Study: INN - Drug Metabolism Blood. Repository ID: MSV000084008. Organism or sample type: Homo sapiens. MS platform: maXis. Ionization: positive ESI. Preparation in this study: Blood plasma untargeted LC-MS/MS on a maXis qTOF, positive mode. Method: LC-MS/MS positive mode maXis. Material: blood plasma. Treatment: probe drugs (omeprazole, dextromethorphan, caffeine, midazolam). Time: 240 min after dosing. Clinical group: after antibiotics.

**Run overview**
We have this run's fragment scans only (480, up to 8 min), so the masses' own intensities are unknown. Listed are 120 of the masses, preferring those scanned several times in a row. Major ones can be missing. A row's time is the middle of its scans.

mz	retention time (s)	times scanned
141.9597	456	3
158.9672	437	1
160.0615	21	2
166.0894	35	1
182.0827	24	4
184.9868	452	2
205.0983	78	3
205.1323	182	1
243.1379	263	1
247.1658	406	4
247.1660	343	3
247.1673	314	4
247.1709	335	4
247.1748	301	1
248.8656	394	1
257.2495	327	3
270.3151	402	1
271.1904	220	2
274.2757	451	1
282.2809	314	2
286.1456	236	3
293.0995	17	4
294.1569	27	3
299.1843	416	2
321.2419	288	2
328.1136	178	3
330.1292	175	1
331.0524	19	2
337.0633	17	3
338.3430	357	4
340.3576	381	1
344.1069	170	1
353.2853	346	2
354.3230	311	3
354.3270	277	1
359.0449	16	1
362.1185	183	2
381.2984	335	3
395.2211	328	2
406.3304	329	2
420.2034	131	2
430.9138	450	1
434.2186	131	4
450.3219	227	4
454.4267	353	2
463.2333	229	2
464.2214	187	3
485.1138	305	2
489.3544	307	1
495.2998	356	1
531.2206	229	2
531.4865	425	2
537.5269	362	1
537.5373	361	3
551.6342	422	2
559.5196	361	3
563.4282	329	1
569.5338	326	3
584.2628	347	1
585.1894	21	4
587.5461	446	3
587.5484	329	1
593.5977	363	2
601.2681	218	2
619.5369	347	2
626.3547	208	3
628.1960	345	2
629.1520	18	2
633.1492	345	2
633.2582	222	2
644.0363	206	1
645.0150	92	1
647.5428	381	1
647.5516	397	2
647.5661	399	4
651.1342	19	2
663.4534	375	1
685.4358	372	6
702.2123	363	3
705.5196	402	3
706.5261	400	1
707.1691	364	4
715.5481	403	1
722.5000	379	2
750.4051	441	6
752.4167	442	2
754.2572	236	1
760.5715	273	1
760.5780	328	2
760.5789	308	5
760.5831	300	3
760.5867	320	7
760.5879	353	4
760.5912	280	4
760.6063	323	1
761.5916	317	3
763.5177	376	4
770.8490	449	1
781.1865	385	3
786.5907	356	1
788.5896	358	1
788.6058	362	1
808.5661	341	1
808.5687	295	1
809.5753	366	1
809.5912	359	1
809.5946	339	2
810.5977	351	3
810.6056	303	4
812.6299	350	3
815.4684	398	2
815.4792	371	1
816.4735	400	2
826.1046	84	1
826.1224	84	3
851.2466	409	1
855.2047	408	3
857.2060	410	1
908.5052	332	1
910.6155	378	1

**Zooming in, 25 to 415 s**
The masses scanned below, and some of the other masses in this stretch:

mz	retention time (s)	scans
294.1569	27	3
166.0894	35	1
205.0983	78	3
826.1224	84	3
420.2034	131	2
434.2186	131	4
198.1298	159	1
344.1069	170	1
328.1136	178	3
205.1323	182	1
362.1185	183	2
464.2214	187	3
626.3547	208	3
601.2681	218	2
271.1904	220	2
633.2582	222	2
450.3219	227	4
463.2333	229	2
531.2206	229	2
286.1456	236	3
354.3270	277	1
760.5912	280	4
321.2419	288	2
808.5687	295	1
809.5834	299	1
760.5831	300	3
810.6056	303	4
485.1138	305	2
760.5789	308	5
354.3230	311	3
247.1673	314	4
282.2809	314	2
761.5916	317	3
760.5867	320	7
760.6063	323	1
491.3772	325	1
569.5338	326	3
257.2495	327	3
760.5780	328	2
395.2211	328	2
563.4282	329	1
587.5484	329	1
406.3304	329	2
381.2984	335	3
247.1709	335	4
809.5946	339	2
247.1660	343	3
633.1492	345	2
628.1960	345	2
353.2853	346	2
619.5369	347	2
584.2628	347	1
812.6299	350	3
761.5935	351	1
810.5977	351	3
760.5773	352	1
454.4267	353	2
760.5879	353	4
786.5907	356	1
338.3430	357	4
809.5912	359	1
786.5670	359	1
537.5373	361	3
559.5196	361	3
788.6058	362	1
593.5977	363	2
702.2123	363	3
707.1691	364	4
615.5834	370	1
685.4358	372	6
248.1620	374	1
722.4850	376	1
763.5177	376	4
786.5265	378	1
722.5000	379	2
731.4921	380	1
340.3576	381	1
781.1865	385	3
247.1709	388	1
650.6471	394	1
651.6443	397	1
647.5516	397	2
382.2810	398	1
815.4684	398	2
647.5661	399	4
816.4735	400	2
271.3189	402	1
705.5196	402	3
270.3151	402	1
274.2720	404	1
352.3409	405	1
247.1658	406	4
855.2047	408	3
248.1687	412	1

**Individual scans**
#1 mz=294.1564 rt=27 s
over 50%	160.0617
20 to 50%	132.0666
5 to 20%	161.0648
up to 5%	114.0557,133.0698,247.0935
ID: C12H24NO7+; most likely C12H23NO7 as [M+H]+. No structure assigned. Likely class: Carboxylic acids and derivatives.
Fragment ions:
- 160.0617: C6H10NO4+
- 132.0666: C5H10NO3+

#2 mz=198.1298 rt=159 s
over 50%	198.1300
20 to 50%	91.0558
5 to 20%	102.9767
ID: Ion formula probably C14H16N+. A better scan would help confirm this.
Fragment ions:
- 198.1300: precursor
- 91.0558: C7H7+

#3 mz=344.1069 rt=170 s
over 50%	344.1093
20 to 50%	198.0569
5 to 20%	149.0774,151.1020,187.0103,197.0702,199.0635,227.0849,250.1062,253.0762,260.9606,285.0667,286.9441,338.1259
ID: No formula scored well. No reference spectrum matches.

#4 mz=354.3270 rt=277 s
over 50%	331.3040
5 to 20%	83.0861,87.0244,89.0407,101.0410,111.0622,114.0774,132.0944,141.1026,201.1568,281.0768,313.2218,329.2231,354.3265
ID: Low-mass fragments fit 83.0861 C6H11+. No formula scored well. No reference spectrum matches.

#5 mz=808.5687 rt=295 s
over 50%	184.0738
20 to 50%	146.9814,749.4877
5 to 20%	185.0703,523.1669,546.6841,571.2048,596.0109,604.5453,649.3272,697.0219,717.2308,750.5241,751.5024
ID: Ion formula probably C42H83NO11P+.
Candidates, with the chance of each:
- CCCCCCCCCCCCCCCC(=O)OCC(COP(=O)([O-])OCC[N+](C)(C)C)OC(=O)CCCCCCCC1OOC(CCCCCCCC)O1 as [M+H]+ (39%)
- CCCCCCCCCCCCCCCC(=O)OCC(COP(=O)(O)OCC[N+](C)(C)C)OC(=O)CCCCCCCC1OOOC1CCCCCCCC as [M]+ (4%)
- other (57%)
Fragment ions:
- 750.5241: C39H77NO10P+ (C3H6O lost)

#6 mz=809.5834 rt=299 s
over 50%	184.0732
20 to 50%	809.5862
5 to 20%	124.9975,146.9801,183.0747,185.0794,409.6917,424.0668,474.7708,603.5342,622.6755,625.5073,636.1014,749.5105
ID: Ion formula probably C45H82N2O8P+.
Fragment ions:
- 809.5862: precursor
- 749.5105: C43H74O8P+ (C2H8N2 lost)
- 184.0732: C5H15NO4P+
- 183.0747: C8H11N2O3+
- 124.9975: C4HN2O3+

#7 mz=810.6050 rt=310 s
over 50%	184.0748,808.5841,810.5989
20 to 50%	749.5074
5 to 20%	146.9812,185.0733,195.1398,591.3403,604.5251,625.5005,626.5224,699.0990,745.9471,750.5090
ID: C46H85NO8P+; most likely C46H84NO8P as [M+H]+. No structure assigned. Likely class: Glycerophospholipids.
Fragment ions:
- 810.5989: precursor
- 195.1398: C12H19O2+

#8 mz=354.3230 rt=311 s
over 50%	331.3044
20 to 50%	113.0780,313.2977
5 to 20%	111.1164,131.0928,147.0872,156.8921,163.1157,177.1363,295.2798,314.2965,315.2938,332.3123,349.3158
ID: Low-mass fragments fit 111.1164 C8H15+. No formula scored well. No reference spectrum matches.

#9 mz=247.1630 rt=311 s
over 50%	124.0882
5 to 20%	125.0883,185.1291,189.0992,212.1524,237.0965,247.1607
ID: Candidate ion formulas, none certain: C11H23N2O4+ 0.11. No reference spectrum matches.

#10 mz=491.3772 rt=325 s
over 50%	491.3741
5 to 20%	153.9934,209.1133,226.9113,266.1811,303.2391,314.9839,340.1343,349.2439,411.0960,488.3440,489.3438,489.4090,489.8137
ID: Ion formula probably C30H51O5+. A better scan would help confirm this.

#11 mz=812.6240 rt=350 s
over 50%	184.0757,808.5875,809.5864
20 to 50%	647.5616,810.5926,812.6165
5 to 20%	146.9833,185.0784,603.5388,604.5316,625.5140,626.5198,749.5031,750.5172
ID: Lipid PC 38:3 (C46H86NO8P, [M+H]+); chains and positions are not fixed.

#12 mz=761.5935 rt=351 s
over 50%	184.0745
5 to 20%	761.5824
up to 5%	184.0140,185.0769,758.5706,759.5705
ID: A weak lead: PC 34:1, C42H82NO8P, [M+H]+. The selected precursor is its M+1 isotope peak.

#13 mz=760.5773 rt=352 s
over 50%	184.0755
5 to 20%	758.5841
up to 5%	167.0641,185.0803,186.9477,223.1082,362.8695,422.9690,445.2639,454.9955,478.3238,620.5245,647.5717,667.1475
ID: C42H83NO8P+; most likely C42H82NO8P as [M+H]+. No structure assigned. Likely class: Glycerophospholipids. A better scan would help confirm this.

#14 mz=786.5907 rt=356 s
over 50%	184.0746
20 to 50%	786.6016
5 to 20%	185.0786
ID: Ion formula probably C44H85NO8P+. Likely class: Glycerophospholipids.

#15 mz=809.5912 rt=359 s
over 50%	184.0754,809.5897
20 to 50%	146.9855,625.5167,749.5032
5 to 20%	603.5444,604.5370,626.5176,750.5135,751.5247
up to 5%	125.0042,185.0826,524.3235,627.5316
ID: Ion formula probably C44H84NNaO8P+. The selected precursor is its M+1 isotope peak.

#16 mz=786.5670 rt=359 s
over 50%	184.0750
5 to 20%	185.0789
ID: Ion formula probably C43H81NO9P+.

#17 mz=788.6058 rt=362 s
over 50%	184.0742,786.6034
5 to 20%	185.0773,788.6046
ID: Ion formula probably C44H85NO8P+. The selected precursor is its M+2 isotope peak.

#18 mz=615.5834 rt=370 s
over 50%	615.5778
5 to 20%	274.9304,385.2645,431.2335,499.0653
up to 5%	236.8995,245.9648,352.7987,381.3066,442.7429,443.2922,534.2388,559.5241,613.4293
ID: Ion formula probably C38H76N2NaO2+. This ion alone may not settle the call.

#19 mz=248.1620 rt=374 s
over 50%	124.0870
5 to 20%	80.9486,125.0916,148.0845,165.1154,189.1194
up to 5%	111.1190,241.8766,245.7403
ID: Candidate ion formulas, none certain: C15H22NO2+ 0.20. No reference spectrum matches.

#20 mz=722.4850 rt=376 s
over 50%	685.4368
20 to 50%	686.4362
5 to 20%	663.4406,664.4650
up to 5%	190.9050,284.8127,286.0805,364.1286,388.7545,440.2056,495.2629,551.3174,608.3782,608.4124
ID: Candidate ion formulas, none certain: C40H68NO10+ 0.11. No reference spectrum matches.

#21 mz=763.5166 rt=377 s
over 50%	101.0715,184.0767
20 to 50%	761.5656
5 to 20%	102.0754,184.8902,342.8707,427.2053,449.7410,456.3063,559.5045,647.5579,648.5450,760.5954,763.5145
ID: Low-mass fragments fit 101.0715 C4H9N2O+. No formula scored well. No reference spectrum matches.

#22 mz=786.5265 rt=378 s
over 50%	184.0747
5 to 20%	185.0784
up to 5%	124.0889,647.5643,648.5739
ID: Ion formula probably C42H77NO10P+. Likely class: Glycerophospholipids.

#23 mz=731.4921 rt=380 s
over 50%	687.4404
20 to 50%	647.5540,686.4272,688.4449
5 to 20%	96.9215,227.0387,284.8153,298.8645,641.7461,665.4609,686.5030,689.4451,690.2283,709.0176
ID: Ion formula probably C41H73NaO7P+. This ion alone may not settle the call.
Fragment ions:
- 687.4404: C38H65NaO7P+ (C3H8 lost)

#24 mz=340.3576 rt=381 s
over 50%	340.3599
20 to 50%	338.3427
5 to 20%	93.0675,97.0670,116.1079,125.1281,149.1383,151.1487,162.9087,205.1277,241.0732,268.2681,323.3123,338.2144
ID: Ion formula probably C22H46NO+. A better scan would help confirm this.

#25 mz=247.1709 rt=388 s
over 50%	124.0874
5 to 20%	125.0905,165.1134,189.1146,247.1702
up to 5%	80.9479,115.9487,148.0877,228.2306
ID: Ion formula probably C16H23O2+.

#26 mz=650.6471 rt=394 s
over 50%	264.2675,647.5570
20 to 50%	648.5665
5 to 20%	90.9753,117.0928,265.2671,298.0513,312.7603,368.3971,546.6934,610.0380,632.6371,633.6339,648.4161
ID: Ion formula probably C42H84NO3+. Much of the strong signal is not assigned to this ion.

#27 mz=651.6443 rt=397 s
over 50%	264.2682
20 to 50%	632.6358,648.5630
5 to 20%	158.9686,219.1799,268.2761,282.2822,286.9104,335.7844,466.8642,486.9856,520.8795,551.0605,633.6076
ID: A weak lead: Cer 41:2;O2, C41H79NO3, [M+NH4]+. A better scan would help confirm this.
Fragment ions:
- 282.2822: C18H36NO+
- 264.2682: C18H34N+

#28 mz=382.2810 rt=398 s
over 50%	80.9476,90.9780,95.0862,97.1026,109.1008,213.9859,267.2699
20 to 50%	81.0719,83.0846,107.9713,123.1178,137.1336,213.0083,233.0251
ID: Low-mass fragments fit 137.1336 C10H17+, 123.1178 C9H15+, 97.1026 C7H13+, 95.0862 C7H11+, 83.0846 C6H11+. No formula scored well. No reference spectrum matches.

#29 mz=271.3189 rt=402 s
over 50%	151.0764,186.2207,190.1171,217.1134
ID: Ion formula probably C18H40N+. The selected precursor is its M+1 isotope peak.

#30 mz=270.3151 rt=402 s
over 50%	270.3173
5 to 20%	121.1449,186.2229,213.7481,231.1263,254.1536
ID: Ion formula probably C18H40N+.

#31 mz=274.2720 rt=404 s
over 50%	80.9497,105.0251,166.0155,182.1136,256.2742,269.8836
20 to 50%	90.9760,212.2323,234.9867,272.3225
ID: Ion formula probably C16H36NO2+. A better scan would help confirm this.

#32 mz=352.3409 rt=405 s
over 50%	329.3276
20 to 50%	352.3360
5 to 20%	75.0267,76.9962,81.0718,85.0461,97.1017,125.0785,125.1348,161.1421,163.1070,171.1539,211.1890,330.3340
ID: Low-mass fragments fit 97.1017 C7H13+, 81.0718 C6H9+. No formula scored well. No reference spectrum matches.

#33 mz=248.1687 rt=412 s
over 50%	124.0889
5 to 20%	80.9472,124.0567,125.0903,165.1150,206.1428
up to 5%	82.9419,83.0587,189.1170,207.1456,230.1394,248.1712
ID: Ion formula probably C12H19N6+. The selected precursor is its M+1 isotope peak.

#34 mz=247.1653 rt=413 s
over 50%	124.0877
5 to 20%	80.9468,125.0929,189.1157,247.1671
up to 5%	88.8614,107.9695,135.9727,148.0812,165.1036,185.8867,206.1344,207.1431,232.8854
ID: Ion formula probably C12H19N6+. A better scan would help confirm this.
Fragment ions:
- 247.1671: precursor
- 189.1157: C10H13N4+ (C2H6N2 lost)
- 124.0877: C6H10N3+

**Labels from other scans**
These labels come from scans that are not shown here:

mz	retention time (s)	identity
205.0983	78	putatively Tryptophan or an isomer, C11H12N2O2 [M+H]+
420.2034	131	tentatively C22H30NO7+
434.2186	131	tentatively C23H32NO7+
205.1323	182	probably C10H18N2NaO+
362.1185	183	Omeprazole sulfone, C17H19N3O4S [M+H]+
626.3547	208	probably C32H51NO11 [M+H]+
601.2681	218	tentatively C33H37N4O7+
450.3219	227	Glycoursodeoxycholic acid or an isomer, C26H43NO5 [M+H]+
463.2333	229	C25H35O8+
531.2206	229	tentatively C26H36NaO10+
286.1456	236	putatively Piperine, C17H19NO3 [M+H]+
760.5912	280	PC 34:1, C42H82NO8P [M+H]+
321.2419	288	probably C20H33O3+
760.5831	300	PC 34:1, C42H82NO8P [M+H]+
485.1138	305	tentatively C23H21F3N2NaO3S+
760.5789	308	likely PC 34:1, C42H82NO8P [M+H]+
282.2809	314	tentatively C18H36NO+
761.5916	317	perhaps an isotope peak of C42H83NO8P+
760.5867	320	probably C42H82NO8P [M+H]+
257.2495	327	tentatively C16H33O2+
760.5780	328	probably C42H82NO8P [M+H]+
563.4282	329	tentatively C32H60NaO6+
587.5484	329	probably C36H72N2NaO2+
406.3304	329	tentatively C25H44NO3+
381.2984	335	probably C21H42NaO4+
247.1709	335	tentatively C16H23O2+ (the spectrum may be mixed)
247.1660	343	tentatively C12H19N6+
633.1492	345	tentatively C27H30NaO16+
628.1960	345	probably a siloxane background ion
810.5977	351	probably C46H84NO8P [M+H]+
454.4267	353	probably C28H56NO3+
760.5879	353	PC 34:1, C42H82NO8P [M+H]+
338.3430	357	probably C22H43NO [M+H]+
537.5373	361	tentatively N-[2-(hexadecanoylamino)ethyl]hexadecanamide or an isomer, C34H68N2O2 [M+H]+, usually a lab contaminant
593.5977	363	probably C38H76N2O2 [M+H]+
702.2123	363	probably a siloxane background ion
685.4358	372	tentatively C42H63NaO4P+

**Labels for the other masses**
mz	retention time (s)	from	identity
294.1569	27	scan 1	probably C12H23NO7 [M+H]+
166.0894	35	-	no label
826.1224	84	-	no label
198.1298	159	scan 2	tentatively C14H16N+
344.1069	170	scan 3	no label
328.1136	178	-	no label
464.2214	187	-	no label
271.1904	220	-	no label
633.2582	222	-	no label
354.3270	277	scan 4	no label
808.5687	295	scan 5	tentatively C42H83NO11P+
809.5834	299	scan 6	tentatively C45H82N2O8P+
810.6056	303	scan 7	probably C46H84NO8P [M+H]+
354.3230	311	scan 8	no label
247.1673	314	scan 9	no label
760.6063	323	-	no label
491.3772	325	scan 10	tentatively C30H51O5+
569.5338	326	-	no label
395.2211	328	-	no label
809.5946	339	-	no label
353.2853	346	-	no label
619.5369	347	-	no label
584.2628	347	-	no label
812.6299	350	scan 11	likely PC 38:3, C46H86NO8P [M+H]+
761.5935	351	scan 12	perhaps an isotope peak of C42H83NO8P+
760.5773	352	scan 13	probably C42H82NO8P [M+H]+
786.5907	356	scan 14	tentatively C44H85NO8P+
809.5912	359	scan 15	perhaps an isotope peak of C44H84NNaO8P+
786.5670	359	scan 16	tentatively C43H81NO9P+
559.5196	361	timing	probably [M+Na]+ of the molecule that gives 537.5373 (tentatively N-[2-(hexadecanoylamino)ethyl]hexadecanamide or an isomer), usually a lab contaminant
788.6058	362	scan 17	perhaps an isotope peak of C44H85NO8P+
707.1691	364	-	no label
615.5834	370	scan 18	tentatively C38H76N2NaO2+
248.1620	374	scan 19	no label
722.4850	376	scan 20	no label
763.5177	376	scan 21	no label
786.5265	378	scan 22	tentatively C42H77NO10P+
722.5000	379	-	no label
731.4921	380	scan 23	tentatively C41H73NaO7P+
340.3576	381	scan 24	tentatively C22H46NO+
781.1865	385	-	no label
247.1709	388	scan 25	tentatively C16H23O2+
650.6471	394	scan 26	tentatively C42H84NO3+ (the spectrum may be mixed)
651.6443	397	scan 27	tentatively Cer 41:2;O2, C41H79NO3 [M+NH4]+
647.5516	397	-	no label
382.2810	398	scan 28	no label
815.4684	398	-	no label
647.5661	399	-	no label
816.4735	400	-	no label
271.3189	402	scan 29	perhaps an isotope peak of C18H40N+
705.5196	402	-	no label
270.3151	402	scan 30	tentatively C18H40N+
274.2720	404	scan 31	tentatively C16H36NO2+
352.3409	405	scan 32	no label
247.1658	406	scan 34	tentatively C12H19N6+
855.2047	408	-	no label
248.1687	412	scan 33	perhaps an isotope peak of C12H19N6+

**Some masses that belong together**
- At 361 s, 2 masses probably come from one molecule, tentatively N-[2-(hexadecanoylamino)ethyl]hexadecanamide or an isomer (C34H68N2O2), usually a lab contaminant: 537.5373 [M+H]+ and 559.5196 [M+Na]+.